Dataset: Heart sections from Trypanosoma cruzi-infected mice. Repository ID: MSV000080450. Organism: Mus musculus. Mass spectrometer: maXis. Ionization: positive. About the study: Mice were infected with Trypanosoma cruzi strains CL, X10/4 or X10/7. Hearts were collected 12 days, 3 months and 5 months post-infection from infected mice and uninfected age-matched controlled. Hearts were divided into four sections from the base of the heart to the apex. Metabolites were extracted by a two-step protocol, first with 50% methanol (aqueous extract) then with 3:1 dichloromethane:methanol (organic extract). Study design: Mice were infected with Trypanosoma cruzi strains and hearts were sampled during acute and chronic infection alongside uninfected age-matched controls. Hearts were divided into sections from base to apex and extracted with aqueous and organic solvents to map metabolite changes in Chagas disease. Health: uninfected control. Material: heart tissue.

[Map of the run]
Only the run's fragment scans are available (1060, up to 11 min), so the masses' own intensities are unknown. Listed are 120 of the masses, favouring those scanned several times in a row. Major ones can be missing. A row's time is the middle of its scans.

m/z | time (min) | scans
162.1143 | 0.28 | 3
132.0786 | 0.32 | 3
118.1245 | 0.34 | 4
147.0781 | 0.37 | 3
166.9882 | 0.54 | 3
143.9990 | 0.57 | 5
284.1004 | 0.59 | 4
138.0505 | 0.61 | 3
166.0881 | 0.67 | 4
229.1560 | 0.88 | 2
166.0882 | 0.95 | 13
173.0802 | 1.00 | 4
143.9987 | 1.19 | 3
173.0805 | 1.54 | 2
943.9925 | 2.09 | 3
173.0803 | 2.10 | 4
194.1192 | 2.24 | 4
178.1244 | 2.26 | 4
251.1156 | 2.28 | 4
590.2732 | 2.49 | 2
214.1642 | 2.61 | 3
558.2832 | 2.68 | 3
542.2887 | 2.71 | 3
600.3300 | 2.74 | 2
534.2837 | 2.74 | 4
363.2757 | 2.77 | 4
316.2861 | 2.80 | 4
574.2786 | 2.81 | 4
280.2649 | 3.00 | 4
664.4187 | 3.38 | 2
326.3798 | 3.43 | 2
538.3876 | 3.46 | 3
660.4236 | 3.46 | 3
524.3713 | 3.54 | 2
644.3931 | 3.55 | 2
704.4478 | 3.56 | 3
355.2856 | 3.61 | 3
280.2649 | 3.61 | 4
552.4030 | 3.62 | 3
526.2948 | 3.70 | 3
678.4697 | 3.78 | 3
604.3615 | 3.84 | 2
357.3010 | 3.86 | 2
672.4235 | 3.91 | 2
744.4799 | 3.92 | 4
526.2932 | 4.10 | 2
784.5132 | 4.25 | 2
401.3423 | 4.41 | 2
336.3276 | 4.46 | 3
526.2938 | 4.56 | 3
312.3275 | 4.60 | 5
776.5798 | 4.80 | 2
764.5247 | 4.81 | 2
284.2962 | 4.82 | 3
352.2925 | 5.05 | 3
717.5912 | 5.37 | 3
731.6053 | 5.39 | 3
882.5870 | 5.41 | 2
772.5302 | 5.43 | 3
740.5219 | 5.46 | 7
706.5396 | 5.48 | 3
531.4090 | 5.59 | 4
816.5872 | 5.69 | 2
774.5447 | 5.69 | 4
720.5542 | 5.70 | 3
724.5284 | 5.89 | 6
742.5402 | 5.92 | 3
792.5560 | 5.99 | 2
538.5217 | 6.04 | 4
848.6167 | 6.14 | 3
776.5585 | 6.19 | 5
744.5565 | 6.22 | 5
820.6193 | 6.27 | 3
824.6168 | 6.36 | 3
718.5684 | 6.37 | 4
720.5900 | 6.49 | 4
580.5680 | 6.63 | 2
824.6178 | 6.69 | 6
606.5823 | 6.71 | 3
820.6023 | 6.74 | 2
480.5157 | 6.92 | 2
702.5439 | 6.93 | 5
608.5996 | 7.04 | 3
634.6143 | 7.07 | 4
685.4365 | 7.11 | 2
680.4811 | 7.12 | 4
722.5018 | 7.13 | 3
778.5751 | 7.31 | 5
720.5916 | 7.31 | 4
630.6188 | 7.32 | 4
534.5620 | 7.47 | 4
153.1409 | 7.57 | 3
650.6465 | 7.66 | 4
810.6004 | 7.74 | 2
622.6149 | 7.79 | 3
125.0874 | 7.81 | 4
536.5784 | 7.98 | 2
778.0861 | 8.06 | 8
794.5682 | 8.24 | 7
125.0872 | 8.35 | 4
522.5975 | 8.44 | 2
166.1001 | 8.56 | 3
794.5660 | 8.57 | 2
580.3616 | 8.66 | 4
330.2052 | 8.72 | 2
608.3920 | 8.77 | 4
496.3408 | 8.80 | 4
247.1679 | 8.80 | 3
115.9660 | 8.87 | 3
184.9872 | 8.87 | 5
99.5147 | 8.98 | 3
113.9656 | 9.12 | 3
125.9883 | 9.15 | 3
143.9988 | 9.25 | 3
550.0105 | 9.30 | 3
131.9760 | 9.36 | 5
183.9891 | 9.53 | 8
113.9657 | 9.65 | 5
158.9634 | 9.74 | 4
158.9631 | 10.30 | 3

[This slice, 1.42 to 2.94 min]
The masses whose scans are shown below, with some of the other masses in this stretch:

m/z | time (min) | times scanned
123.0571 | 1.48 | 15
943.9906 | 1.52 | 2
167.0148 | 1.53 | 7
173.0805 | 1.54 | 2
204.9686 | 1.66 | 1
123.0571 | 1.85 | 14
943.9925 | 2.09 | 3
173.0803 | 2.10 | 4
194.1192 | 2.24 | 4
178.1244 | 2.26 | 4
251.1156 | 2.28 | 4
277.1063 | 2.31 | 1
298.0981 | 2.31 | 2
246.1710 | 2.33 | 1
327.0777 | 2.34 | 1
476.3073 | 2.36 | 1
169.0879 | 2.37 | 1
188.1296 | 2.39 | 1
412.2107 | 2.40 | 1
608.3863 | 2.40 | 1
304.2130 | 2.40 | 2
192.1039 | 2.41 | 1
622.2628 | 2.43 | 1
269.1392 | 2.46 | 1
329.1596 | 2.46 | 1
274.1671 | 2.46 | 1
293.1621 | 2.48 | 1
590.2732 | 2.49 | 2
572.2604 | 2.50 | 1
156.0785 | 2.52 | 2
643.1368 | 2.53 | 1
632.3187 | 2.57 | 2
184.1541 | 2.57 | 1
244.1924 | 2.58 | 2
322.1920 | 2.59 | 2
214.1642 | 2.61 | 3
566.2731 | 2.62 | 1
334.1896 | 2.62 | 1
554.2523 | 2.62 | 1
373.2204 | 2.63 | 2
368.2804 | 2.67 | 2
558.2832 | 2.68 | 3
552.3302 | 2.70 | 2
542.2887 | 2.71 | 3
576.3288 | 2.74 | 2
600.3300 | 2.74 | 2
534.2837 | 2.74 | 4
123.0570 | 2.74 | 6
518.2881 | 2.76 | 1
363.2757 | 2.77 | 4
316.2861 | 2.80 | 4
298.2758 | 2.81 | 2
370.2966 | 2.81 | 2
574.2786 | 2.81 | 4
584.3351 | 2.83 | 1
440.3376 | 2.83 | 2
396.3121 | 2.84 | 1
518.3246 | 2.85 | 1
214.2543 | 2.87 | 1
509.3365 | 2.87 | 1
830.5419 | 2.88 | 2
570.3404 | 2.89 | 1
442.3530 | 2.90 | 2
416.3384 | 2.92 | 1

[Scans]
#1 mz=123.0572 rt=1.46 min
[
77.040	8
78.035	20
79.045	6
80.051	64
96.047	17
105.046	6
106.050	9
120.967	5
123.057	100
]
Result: Losses from the precursor: HCN to 96.047, HNCO to 80.051, CH3NO to 78.035. Small ions: 80.051 C5H6N+. Formula: undetermined. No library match.

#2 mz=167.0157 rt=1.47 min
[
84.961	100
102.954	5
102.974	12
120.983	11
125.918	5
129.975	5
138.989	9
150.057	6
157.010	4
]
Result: Reads as inorganic or metal-containing ion. (p = 0.80)

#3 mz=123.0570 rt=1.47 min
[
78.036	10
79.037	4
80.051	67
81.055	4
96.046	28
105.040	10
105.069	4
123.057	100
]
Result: Losses from the precursor: HCN to 96.046, HNCO to 80.051, CH3NO to 78.036. Small ions: 96.046 C5H6NO+. Formula: undetermined. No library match.

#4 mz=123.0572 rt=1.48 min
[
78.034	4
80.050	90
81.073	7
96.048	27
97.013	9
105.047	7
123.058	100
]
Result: Losses from the precursor: HCN to 96.048, HNCO to 80.050. Small ions: 80.050 C5H6N+. Formula: undetermined. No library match.

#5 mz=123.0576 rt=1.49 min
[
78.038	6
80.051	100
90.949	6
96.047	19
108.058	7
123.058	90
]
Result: Losses from the precursor: HCN to 96.047, HNCO to 80.051. Small ions: 80.051 C5H6N+. Formula: undetermined. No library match.

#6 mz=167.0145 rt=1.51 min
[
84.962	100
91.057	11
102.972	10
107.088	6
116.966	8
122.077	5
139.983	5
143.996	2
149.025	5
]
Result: Reads as inorganic or metal-containing ion. (p = 0.80)

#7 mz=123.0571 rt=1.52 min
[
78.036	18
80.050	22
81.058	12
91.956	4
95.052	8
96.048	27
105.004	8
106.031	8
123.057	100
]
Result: Losses from the precursor: NH3 to 106.031, CH3NO to 78.036. Small ions: 80.050 C5H6N+. Formula: undetermined. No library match.

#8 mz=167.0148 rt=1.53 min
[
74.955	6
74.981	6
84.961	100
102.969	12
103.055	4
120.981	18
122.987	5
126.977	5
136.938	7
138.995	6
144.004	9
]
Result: Reads as inorganic or metal-containing ion. (p = 0.80)

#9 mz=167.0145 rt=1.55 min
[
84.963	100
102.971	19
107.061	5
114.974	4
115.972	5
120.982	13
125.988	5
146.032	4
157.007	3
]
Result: Reads as inorganic or metal-containing ion. (p = 0.80)

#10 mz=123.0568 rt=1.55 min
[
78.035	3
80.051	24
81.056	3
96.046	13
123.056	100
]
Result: Likely Nicotinamide, NC(=O)c1cccnc1 (C6H6N2O, [M+H]+). (p = 0.74). Likely class: Pyridines and derivatives. A better scan would help confirm this.
Possible structures for C6H6N2O [M+H]+ (probability):
Nicotinamide, NC(=O)c1cccnc1, p=0.74
none of these, p=0.26
Assigned peaks:
78.035: C5H4N+
80.051: C5H6N+
96.046: C5H6NO+
123.056: C6H7N2O+ (precursor)

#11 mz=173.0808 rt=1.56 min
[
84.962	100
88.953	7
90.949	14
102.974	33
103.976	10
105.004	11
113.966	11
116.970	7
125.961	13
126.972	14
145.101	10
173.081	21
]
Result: Reads as inorganic or metal-containing ion. (p = 0.80)

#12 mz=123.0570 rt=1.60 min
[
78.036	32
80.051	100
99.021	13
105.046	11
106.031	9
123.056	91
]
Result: Losses from the precursor: H2O to 105.046, HNCO to 80.051, CH3NO to 78.036. Small ions: 80.051 C5H6N+. Formula: undetermined. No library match.

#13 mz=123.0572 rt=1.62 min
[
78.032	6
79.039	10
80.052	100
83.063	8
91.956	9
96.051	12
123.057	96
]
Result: Losses from the precursor: HNCO to 80.052. Formula: undetermined. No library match.

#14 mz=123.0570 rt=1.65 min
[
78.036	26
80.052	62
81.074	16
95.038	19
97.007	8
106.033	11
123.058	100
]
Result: Losses from the precursor: HNCO to 80.052, CH3NO to 78.036. Formula: undetermined. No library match.

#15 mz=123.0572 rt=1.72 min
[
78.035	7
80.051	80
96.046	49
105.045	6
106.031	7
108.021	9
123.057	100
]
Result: Losses from the precursor: HCN to 96.046, HNCO to 80.051. Small ions: 96.046 C5H6NO+, 80.051 C5H6N+. Formula: undetermined. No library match.

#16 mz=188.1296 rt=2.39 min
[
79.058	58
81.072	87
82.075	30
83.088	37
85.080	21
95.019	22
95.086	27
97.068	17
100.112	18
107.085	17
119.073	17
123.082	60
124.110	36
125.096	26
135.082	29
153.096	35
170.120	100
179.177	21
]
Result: Likely formula C9H17NO3 ([M+H]+, ion C9H18NO3+).

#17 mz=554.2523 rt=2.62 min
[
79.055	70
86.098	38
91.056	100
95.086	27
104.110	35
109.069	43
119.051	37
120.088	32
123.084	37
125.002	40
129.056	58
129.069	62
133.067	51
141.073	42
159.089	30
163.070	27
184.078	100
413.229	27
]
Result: Losses from the precursor: C2H8NO4P to 413.229. Small ions: 95.086 C7H11+, 86.098 C5H12N+, 79.055 C6H7+. Commonly read as 86.098 (leucine or isoleucine immonium), though other structures fit. Formula: undetermined. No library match.

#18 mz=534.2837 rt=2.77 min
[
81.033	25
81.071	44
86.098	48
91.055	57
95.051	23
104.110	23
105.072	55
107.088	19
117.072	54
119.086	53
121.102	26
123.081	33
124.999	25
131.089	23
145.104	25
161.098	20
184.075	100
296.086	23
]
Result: Small ions: 121.102 C9H13+, 119.086 C9H11+, 95.051 C6H7O+, 91.055 C7H7+, 86.098 C5H12N+, 81.071 C6H9+. Commonly read as 91.055 (benzyl or tropylium), though other structures fit. Formula: undetermined. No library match.

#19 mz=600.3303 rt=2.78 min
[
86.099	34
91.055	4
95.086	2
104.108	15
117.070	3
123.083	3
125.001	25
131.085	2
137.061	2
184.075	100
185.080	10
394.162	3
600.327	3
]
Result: Composition C30H51NO9P+; not identified further. (p = 0.92). Likely class: Glycerophospholipids. A better scan would help confirm this.
Assigned peaks:
104.108: C5H14NO+
600.327: C30H51NO9P+ (precursor)

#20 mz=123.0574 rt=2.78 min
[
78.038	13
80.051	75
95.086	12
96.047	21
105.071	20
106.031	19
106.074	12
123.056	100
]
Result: Losses from the precursor: NH3 to 106.031, HCN to 96.047, HNCO to 80.051. Formula: undetermined. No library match.

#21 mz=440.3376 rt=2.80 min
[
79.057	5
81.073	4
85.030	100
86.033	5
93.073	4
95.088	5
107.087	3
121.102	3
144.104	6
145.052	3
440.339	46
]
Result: Composition C25H46NO5+; not identified further. A better scan would help confirm this. Some main peaks are unassigned, so the spectrum may be mixed.

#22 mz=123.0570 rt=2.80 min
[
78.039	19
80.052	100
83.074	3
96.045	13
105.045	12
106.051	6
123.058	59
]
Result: Tentative composition C4H12O2P+. May be an in-source fragment. Some main peaks are unassigned, so the spectrum may be mixed.

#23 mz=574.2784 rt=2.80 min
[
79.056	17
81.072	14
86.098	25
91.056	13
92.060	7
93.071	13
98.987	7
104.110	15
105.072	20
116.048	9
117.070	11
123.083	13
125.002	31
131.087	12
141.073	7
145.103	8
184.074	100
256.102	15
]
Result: Small ions: 93.071 C7H9+, 86.098 C5H12N+, 79.056 C6H7+. Formula: undetermined. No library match.

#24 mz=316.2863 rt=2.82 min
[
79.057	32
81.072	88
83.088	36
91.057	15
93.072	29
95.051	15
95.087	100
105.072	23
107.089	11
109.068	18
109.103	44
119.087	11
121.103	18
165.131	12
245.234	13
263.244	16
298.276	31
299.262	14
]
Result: Composition C18H38NO3+; not identified further. A better scan would help confirm this. Some main peaks are unassigned, so the spectrum may be mixed.

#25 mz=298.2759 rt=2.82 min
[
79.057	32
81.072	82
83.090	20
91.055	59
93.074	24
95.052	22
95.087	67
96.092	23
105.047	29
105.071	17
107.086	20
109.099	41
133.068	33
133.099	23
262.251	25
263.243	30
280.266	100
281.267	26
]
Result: Tentative composition C18H36NO2+. Some main peaks are unassigned, so the spectrum may be mixed.

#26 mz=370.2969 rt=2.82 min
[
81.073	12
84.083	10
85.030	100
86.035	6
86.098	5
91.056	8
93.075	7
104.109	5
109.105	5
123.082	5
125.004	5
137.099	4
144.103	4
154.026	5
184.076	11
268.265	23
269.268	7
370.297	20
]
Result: Tentative composition C21H40NO4+. (p = 0.90).
Assigned peaks:
84.083: C5H10N+
85.030: C4H5O2+
86.098: C5H12N+
123.082: C8H11O+
144.103: C7H14NO2+
268.265: C17H34NO+
370.297: C21H40NO4+ (precursor)

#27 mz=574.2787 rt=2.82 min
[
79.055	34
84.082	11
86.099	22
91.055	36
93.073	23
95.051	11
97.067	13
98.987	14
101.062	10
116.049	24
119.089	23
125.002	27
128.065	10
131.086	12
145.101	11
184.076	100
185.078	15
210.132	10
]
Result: Small ions: 131.086 C10H11+, 84.082 C5H10N+, 79.055 C6H7+. Formula: undetermined. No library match.

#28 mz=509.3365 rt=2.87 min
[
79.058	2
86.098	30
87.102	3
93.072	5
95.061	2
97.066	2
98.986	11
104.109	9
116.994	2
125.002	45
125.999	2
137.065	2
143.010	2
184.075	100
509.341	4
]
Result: Composition C24H50N2O7P+; not identified further. A better scan would help confirm this. (p = 0.93).
Possible structures for C24H49N2O7P [M+H]+ (probability):
CCCCCCCCCCCCCCCC(=O)NC(COP(=O)([O-])OCC[N+](C)(C)C)C(=O)O, p=0.11
none of these, p=0.89
Assigned peaks:
86.098: C5H12N+
104.109: C5H14NO+
509.341: C24H50N2O7P+ (precursor)

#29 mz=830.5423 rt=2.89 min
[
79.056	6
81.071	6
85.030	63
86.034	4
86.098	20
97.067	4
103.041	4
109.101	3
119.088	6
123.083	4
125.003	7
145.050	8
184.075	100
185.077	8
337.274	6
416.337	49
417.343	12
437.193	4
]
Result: Small ions: 86.098 C5H12N+, 81.071 C6H9+. Formula: undetermined. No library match.

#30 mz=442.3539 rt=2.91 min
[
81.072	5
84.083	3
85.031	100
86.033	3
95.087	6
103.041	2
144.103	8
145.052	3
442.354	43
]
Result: Tentative composition C25H48NO5+. A better scan would help confirm this. Some main peaks are unassigned, so the spectrum may be mixed.

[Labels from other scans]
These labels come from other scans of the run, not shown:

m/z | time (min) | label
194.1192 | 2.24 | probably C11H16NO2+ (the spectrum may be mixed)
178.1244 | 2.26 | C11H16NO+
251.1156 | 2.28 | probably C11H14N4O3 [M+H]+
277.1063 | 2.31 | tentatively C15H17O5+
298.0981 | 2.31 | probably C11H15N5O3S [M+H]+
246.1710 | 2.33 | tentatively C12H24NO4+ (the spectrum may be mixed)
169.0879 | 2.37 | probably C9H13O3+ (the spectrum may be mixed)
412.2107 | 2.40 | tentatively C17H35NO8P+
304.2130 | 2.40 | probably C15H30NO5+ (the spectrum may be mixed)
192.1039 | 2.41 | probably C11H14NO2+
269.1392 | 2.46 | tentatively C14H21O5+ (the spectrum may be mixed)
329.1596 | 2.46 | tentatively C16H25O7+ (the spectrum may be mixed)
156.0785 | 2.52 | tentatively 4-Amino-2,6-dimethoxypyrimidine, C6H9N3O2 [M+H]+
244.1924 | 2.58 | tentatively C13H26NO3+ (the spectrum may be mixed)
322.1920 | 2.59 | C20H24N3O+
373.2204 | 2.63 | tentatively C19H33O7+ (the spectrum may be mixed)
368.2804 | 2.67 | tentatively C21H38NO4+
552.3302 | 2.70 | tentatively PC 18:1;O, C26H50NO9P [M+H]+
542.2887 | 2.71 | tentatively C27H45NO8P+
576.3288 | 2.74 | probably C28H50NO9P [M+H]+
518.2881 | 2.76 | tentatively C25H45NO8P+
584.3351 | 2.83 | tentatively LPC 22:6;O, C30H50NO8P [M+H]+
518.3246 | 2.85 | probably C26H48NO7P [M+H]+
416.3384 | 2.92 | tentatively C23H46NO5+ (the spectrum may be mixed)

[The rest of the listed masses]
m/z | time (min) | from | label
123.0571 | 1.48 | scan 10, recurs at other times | likely Nicotinamide, C6H6N2O [M+H]+ (perhaps background, or a peak's tail)
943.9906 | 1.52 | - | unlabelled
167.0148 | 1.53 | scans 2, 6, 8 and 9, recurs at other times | probably an inorganic or metal-containing ion (perhaps background, or a peak's tail)
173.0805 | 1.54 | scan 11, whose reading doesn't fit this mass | unlabelled
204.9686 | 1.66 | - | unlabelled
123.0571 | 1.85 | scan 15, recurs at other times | unlabelled (perhaps background, or a peak's tail)
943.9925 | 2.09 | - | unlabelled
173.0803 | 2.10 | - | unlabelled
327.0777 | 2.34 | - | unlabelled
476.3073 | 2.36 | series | likely an ethoxylated polymer, in a series with steps of C2H4O
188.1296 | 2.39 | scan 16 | probably C9H17NO3 [M+H]+
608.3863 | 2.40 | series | likely an ethoxylated polymer, in a series with steps of C2H4O
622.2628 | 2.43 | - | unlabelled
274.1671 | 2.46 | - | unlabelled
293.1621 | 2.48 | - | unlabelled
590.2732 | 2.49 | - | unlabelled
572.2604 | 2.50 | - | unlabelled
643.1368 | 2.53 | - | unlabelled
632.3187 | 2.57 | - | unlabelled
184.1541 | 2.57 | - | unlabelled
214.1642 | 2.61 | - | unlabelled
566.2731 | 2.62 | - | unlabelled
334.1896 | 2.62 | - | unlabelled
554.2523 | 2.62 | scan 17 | unlabelled
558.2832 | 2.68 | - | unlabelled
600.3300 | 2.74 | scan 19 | probably C30H51NO9P+
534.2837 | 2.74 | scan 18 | unlabelled
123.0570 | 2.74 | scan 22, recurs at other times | tentatively C4H12O2P+ (the spectrum may be mixed) (perhaps background, or a peak's tail)
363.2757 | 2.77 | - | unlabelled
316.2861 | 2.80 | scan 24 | probably C18H38NO3+ (the spectrum may be mixed)
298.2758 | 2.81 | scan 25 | tentatively C18H36NO2+ (the spectrum may be mixed)
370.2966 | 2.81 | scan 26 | tentatively C21H40NO4+
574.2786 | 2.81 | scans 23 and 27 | unlabelled
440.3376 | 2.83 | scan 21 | probably C25H46NO5+ (the spectrum may be mixed)
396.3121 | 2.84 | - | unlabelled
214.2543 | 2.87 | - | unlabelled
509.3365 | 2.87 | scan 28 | probably C24H50N2O7P+
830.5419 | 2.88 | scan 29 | unlabelled
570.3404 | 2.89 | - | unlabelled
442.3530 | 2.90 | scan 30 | tentatively C25H48NO5+ (the spectrum may be mixed)